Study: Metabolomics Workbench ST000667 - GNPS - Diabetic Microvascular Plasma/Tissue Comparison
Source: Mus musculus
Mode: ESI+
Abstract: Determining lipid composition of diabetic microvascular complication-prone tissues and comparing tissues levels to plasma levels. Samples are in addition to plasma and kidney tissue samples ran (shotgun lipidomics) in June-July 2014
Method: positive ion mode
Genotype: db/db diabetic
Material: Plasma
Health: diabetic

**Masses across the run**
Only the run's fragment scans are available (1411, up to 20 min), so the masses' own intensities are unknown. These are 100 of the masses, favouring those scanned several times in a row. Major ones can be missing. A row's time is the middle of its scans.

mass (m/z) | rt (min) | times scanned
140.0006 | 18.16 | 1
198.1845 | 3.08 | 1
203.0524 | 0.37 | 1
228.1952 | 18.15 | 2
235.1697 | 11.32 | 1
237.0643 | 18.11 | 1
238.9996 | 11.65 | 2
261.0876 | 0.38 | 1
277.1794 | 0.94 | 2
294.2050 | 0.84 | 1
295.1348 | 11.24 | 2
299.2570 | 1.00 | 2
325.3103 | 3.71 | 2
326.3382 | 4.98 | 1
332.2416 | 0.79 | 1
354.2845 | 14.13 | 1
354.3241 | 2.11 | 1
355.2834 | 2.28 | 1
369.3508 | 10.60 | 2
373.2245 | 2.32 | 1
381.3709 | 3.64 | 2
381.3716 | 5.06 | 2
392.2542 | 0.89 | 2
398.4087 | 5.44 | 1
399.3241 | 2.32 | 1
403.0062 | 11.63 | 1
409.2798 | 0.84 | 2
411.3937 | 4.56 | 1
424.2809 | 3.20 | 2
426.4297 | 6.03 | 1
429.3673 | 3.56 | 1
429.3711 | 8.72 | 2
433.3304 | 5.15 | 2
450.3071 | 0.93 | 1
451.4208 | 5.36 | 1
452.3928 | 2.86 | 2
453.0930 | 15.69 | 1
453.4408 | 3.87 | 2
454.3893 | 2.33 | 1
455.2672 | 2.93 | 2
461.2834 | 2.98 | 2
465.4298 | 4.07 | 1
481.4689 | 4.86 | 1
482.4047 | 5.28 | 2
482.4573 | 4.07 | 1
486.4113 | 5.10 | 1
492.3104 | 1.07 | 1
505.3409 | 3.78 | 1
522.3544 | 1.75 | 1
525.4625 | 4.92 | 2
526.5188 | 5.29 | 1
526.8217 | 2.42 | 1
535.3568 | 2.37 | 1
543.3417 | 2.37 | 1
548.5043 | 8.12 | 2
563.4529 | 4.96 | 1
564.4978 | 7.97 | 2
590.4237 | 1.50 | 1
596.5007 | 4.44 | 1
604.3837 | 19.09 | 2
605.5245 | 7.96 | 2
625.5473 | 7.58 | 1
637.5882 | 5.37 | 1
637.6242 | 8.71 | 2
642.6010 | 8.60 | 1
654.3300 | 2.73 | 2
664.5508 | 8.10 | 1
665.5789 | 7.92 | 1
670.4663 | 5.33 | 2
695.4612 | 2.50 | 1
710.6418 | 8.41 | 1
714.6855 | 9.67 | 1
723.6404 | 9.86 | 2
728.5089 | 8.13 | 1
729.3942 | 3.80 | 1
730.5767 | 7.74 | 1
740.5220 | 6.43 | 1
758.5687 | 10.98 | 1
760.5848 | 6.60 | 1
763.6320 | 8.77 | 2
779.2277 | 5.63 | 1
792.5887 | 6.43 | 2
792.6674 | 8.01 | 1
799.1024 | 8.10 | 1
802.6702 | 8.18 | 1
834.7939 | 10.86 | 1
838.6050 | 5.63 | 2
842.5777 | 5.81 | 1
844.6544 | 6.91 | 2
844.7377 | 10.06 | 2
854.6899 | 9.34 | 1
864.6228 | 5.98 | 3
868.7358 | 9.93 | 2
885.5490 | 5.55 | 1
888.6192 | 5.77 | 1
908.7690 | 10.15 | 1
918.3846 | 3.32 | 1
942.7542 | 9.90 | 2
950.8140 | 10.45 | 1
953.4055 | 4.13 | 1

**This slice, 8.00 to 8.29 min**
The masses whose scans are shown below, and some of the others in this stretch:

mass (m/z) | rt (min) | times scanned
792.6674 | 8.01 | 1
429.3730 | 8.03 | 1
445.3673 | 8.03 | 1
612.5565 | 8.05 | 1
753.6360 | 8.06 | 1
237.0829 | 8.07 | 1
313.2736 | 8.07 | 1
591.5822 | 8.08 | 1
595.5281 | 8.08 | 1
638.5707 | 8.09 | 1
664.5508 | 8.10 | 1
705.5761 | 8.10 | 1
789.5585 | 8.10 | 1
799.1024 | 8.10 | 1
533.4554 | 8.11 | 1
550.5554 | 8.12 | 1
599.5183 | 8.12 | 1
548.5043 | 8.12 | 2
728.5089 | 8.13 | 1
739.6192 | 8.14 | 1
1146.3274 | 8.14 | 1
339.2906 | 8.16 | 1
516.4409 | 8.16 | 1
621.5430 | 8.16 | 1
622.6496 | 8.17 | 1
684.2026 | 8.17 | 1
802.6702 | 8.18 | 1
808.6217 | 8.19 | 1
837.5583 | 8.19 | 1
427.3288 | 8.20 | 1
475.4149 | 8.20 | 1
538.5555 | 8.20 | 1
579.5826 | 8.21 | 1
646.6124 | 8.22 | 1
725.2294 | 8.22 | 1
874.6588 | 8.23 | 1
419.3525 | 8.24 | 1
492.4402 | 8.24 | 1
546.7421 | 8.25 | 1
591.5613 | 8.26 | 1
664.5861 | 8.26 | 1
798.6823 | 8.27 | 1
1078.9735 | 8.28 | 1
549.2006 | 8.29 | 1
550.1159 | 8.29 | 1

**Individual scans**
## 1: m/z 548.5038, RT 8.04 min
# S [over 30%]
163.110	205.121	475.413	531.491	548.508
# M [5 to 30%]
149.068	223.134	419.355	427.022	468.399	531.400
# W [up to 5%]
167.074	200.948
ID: Composition C35H66NO3+; not identified further. This scan alone may not settle the call.

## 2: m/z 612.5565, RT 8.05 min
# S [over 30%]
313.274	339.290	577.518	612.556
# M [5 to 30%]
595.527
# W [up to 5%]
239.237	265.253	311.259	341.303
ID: Lipid: DG 16:0_18:1 (C37H70O5, [M+NH4]+).
Peaks:
612.556 C37H74NO5+ precursor
577.518 C37H69O4+ (H2O + NH3 lost)
339.290 C21H39O3+
313.274 C19H37O3+

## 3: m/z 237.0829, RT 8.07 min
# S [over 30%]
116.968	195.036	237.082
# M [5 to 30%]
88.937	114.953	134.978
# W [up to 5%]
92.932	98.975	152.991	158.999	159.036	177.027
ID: Reads as inorganic or metal-containing ion. Estimated probability 0.93.

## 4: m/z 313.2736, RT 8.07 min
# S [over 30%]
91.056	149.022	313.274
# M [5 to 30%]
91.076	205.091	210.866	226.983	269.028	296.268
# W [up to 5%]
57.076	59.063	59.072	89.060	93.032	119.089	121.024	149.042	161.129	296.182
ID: Best ion formula, uncertain: C19H37O3+. This scan alone may not settle the call.

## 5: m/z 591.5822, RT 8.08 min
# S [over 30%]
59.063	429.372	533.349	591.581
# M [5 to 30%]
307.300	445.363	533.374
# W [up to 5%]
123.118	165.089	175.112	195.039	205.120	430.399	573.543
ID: Composition C38H75N2O2+; not identified further. Another ion of the same compound would help confirm this.

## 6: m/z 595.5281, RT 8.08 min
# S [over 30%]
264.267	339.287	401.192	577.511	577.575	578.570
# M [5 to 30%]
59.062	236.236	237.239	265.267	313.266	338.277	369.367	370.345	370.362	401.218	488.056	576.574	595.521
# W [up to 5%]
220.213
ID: Elutes with scan 2, and the two masses fit one molecule, C37H70O5, as [M+NH4]+ there and [M+H]+ here. That would make the ion C37H71O5+.

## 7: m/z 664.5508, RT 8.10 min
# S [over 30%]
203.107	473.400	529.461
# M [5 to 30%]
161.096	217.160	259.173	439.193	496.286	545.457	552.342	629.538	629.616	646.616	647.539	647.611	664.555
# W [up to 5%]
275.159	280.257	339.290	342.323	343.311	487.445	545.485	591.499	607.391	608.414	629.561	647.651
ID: Ranked ion formulas (unconfirmed): C40H74NO6+ 0.51. Assuming C40H74NO6+: peaks explained: 545.457 C35H61O4+, 529.461 C35H61O3+, 473.400 C31H53O3+, 217.160 C15H21O+, 203.107 C13H15O2+, 161.096 C11H13O+.

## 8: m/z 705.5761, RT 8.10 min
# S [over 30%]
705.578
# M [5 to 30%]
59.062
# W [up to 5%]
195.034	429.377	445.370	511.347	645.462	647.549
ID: Best ion formula, uncertain: C42H82KO5+. Another ion of the same compound would help confirm this.

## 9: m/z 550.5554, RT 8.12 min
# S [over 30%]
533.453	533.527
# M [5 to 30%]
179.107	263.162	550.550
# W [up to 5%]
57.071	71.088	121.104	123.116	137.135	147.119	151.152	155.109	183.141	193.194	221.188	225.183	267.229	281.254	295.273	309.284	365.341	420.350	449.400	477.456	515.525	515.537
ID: Composition C36H72NO2+; not identified further. Estimated probability 0.99.
Peaks:
533.527 C36H69O2+ (NH3 lost)
Possible structures for C36H68O2 [M+NH4]+ (probability):
2,4-dihexadecylcyclobutane-1,3-dione, CCCCCCCCCCCCCCCCC1C(=O)C(CCCCCCCCCCCCCCCC)C1=O, p=0.07
2,3,5,6-tetraoctyl-1,4-dioxine, CCCCCCCCC1=C(CCCCCCCC)OC(CCCCCCCC)=C(CCCCCCCC)O1, p=0.05
2,2,4,4-tetraoctylcyclobutane-1,3-dione, CCCCCCCCC1(CCCCCCCC)C(=O)C(CCCCCCCC)(CCCCCCCC)C1=O, p=0.04
not listed, p=0.84

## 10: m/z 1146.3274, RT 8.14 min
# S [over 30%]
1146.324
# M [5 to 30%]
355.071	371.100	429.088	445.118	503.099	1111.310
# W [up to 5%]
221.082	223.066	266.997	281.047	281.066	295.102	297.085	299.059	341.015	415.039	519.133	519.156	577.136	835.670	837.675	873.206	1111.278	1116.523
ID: Reads as siloxane background ion. Estimated probability 0.95.

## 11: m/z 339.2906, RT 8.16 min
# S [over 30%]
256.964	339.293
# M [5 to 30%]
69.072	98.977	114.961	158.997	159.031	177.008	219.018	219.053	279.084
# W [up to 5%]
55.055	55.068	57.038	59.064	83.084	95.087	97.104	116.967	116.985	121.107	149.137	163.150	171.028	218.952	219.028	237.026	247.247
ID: Best ion formula, uncertain: C21H39O3+. Possibly formed in the source.

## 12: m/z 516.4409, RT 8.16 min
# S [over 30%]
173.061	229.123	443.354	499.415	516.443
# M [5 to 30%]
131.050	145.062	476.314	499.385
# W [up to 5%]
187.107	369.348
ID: Composition C33H58NO3+; not identified further. Estimated probability 0.94.
Peaks:
516.443 C33H58NO3+ precursor
499.415 C33H55O3+ (NH3 lost)
443.354 C29H47O3+ (C4H11N lost)
229.123 C15H17O2+
173.061 C11H9O2+
131.050 C9H7O+

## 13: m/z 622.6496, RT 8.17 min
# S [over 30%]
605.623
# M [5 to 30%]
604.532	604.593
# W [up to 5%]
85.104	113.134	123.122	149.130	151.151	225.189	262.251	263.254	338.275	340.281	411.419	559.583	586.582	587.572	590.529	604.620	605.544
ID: Best ion formula, uncertain: C41H84NO2+. Estimated probability 0.84.
Peaks:
605.623 C41H81O2+ (NH3 lost)

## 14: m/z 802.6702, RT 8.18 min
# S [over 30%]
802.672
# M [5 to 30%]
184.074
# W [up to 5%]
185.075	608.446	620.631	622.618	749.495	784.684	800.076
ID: Lipid: PC O-38:1 (C46H92NO7P, [M+H]+).
Peaks:
802.672 C46H93NO7P+ precursor
622.618 C40H80NO3+
184.074 C5H15NO4P+

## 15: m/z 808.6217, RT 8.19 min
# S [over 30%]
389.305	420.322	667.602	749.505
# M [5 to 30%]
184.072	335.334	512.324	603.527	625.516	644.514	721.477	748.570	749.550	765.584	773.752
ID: Composition C47H87NO7P+; not identified further. Estimated probability 0.99. Likely class: Glycerophospholipids.
Peaks:
765.584 C45H82O7P+ (C2H5N lost)
749.550 C44H78O7P+ (C3H9N lost)
748.570 C44H79NO6P+ (C3H8O lost)
667.602 C45H79O3+
625.516 C34H74O7P+
420.322 C26H44O4+•
389.305 C25H41O3+
335.334 C23H43O+

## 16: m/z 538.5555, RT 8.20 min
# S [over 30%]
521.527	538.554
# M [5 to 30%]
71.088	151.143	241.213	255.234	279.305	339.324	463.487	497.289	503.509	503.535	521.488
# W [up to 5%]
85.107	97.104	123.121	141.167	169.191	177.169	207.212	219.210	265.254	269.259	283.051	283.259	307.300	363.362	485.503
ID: Composition C35H72NO2+; not identified further. Estimated probability 0.94. Likely class: Fatty Acyls.
Peaks:
538.554 C35H72NO2+ precursor
521.527 C35H69O2+ (NH3 lost)
463.487 C32H63O+ (C3H9NO lost)
339.324 C22H43O2+
279.305 C20H39+
255.234 C16H31O2+

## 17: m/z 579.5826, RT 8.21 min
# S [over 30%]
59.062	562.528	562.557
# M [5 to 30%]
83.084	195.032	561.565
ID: Best ion formula, uncertain: C37H75N2O2+. Another ion of the same compound would help confirm this.

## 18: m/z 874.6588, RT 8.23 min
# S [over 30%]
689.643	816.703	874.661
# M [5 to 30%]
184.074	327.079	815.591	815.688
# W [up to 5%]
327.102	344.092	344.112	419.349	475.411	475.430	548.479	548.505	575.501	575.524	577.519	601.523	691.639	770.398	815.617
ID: Likely formula C48H92NO10P ([M+H]+, ion C48H93NO10P+). Estimated probability 0.96. Likely class: Glycerophospholipids.
Peaks:
874.661 C48H93NO10P+ precursor
691.639 C41H88O5P+
689.643 C45H85O4+
601.523 C39H69O4+
548.505 C35H66NO3+
327.079 C18H16O4P+
184.074 C5H15NO4P+

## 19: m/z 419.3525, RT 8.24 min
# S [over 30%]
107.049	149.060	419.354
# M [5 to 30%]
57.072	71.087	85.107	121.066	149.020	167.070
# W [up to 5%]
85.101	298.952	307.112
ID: Composition C27H47O3+; not identified further. Estimated probability 1.00. Likely class: Fatty Acyls. Possibly formed in the source.
Peaks:
419.354 C27H47O3+ precursor
167.070 C9H11O3+
149.060 C9H9O2+
121.066 C8H9O+
107.049 C7H7O+

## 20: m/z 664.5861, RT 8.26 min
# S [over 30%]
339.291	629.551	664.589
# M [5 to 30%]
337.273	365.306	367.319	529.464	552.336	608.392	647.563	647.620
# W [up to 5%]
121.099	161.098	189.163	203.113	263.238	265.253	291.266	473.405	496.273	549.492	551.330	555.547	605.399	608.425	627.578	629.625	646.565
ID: [M+NH4]+ of DG 38:3, C41H74O5 (rule-based lipid annotation). Only the total of carbons and double bonds is known.
Peaks:
664.589 C41H78NO5+ precursor
647.563 C41H75O5+ (NH3 lost)
629.551 C41H73O4+ (H2O + NH3 lost)
365.306 C23H41O3+
339.291 C21H39O3+
337.273 C21H37O3+

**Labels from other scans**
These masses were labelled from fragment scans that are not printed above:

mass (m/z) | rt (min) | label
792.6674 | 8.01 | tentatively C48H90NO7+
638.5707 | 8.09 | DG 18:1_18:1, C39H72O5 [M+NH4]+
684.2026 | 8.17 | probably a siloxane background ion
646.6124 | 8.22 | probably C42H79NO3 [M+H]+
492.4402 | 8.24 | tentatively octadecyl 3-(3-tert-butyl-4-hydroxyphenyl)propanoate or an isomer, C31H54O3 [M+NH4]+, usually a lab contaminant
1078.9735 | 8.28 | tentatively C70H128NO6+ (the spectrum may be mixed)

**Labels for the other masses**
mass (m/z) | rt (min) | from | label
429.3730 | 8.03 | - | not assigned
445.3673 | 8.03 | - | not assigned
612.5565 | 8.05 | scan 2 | DG 16:0_18:1, C37H70O5 [M+NH4]+
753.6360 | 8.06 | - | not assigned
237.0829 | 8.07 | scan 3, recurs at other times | probably an inorganic or metal-containing ion (perhaps background, or a peak's tail)
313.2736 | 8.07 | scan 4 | tentatively C19H37O3+
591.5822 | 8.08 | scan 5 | probably C38H75N2O2+
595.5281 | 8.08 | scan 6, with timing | probably [M+H]+ of the molecule that gives 612.5565 (DG 16:0_18:1)
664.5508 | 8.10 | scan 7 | not assigned
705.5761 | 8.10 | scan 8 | tentatively C42H82KO5+
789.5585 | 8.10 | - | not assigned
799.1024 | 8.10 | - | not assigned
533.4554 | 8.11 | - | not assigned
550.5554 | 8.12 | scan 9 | C36H72NO2+
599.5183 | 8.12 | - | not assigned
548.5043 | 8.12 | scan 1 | probably C35H66NO3+
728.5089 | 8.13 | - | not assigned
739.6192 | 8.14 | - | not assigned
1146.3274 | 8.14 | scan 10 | probably a siloxane background ion
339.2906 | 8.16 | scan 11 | tentatively C21H39O3+
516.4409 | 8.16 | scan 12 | C33H58NO3+
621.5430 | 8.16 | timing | probably [M+H]+ of the molecule that gives 638.5707 (DG 18:1_18:1)
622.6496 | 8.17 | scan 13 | tentatively C41H84NO2+
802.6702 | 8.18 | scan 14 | PC O-38:1, C46H92NO7P [M+H]+
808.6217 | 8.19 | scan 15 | C47H87NO7P+
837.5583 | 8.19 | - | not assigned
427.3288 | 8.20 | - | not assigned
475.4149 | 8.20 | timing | probably [M+H]+ of the molecule that gives 492.4402 (C31H54O3), usually a lab contaminant
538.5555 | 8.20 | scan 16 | C35H72NO2+
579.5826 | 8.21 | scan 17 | tentatively C37H75N2O2+
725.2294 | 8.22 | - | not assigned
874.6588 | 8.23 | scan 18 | probably C48H92NO10P [M+H]+
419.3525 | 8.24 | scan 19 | C27H47O3+
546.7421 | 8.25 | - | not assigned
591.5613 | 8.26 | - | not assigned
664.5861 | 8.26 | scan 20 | DG 38:3, C41H74O5 [M+NH4]+
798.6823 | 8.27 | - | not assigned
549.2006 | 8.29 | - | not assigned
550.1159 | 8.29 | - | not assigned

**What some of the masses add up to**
- At 8.05 min, 2 masses probably come from one molecule, DG 16:0_18:1 (C37H70O5): 612.5565 [M+NH4]+ and 595.5281 [M+H]+.
- At 8.09 min, 2 masses probably come from one molecule, DG 18:1_18:1 (C39H72O5): 638.5707 [M+NH4]+ and 621.5430 [M+H]+.
- At 8.24 min, 2 masses probably come from one molecule, tentatively octadecyl 3-(3-tert-butyl-4-hydroxyphenyl)propanoate or an isomer (C31H54O3), usually a lab contaminant: 492.4402 [M+NH4]+ and 475.4149 [M+H]+.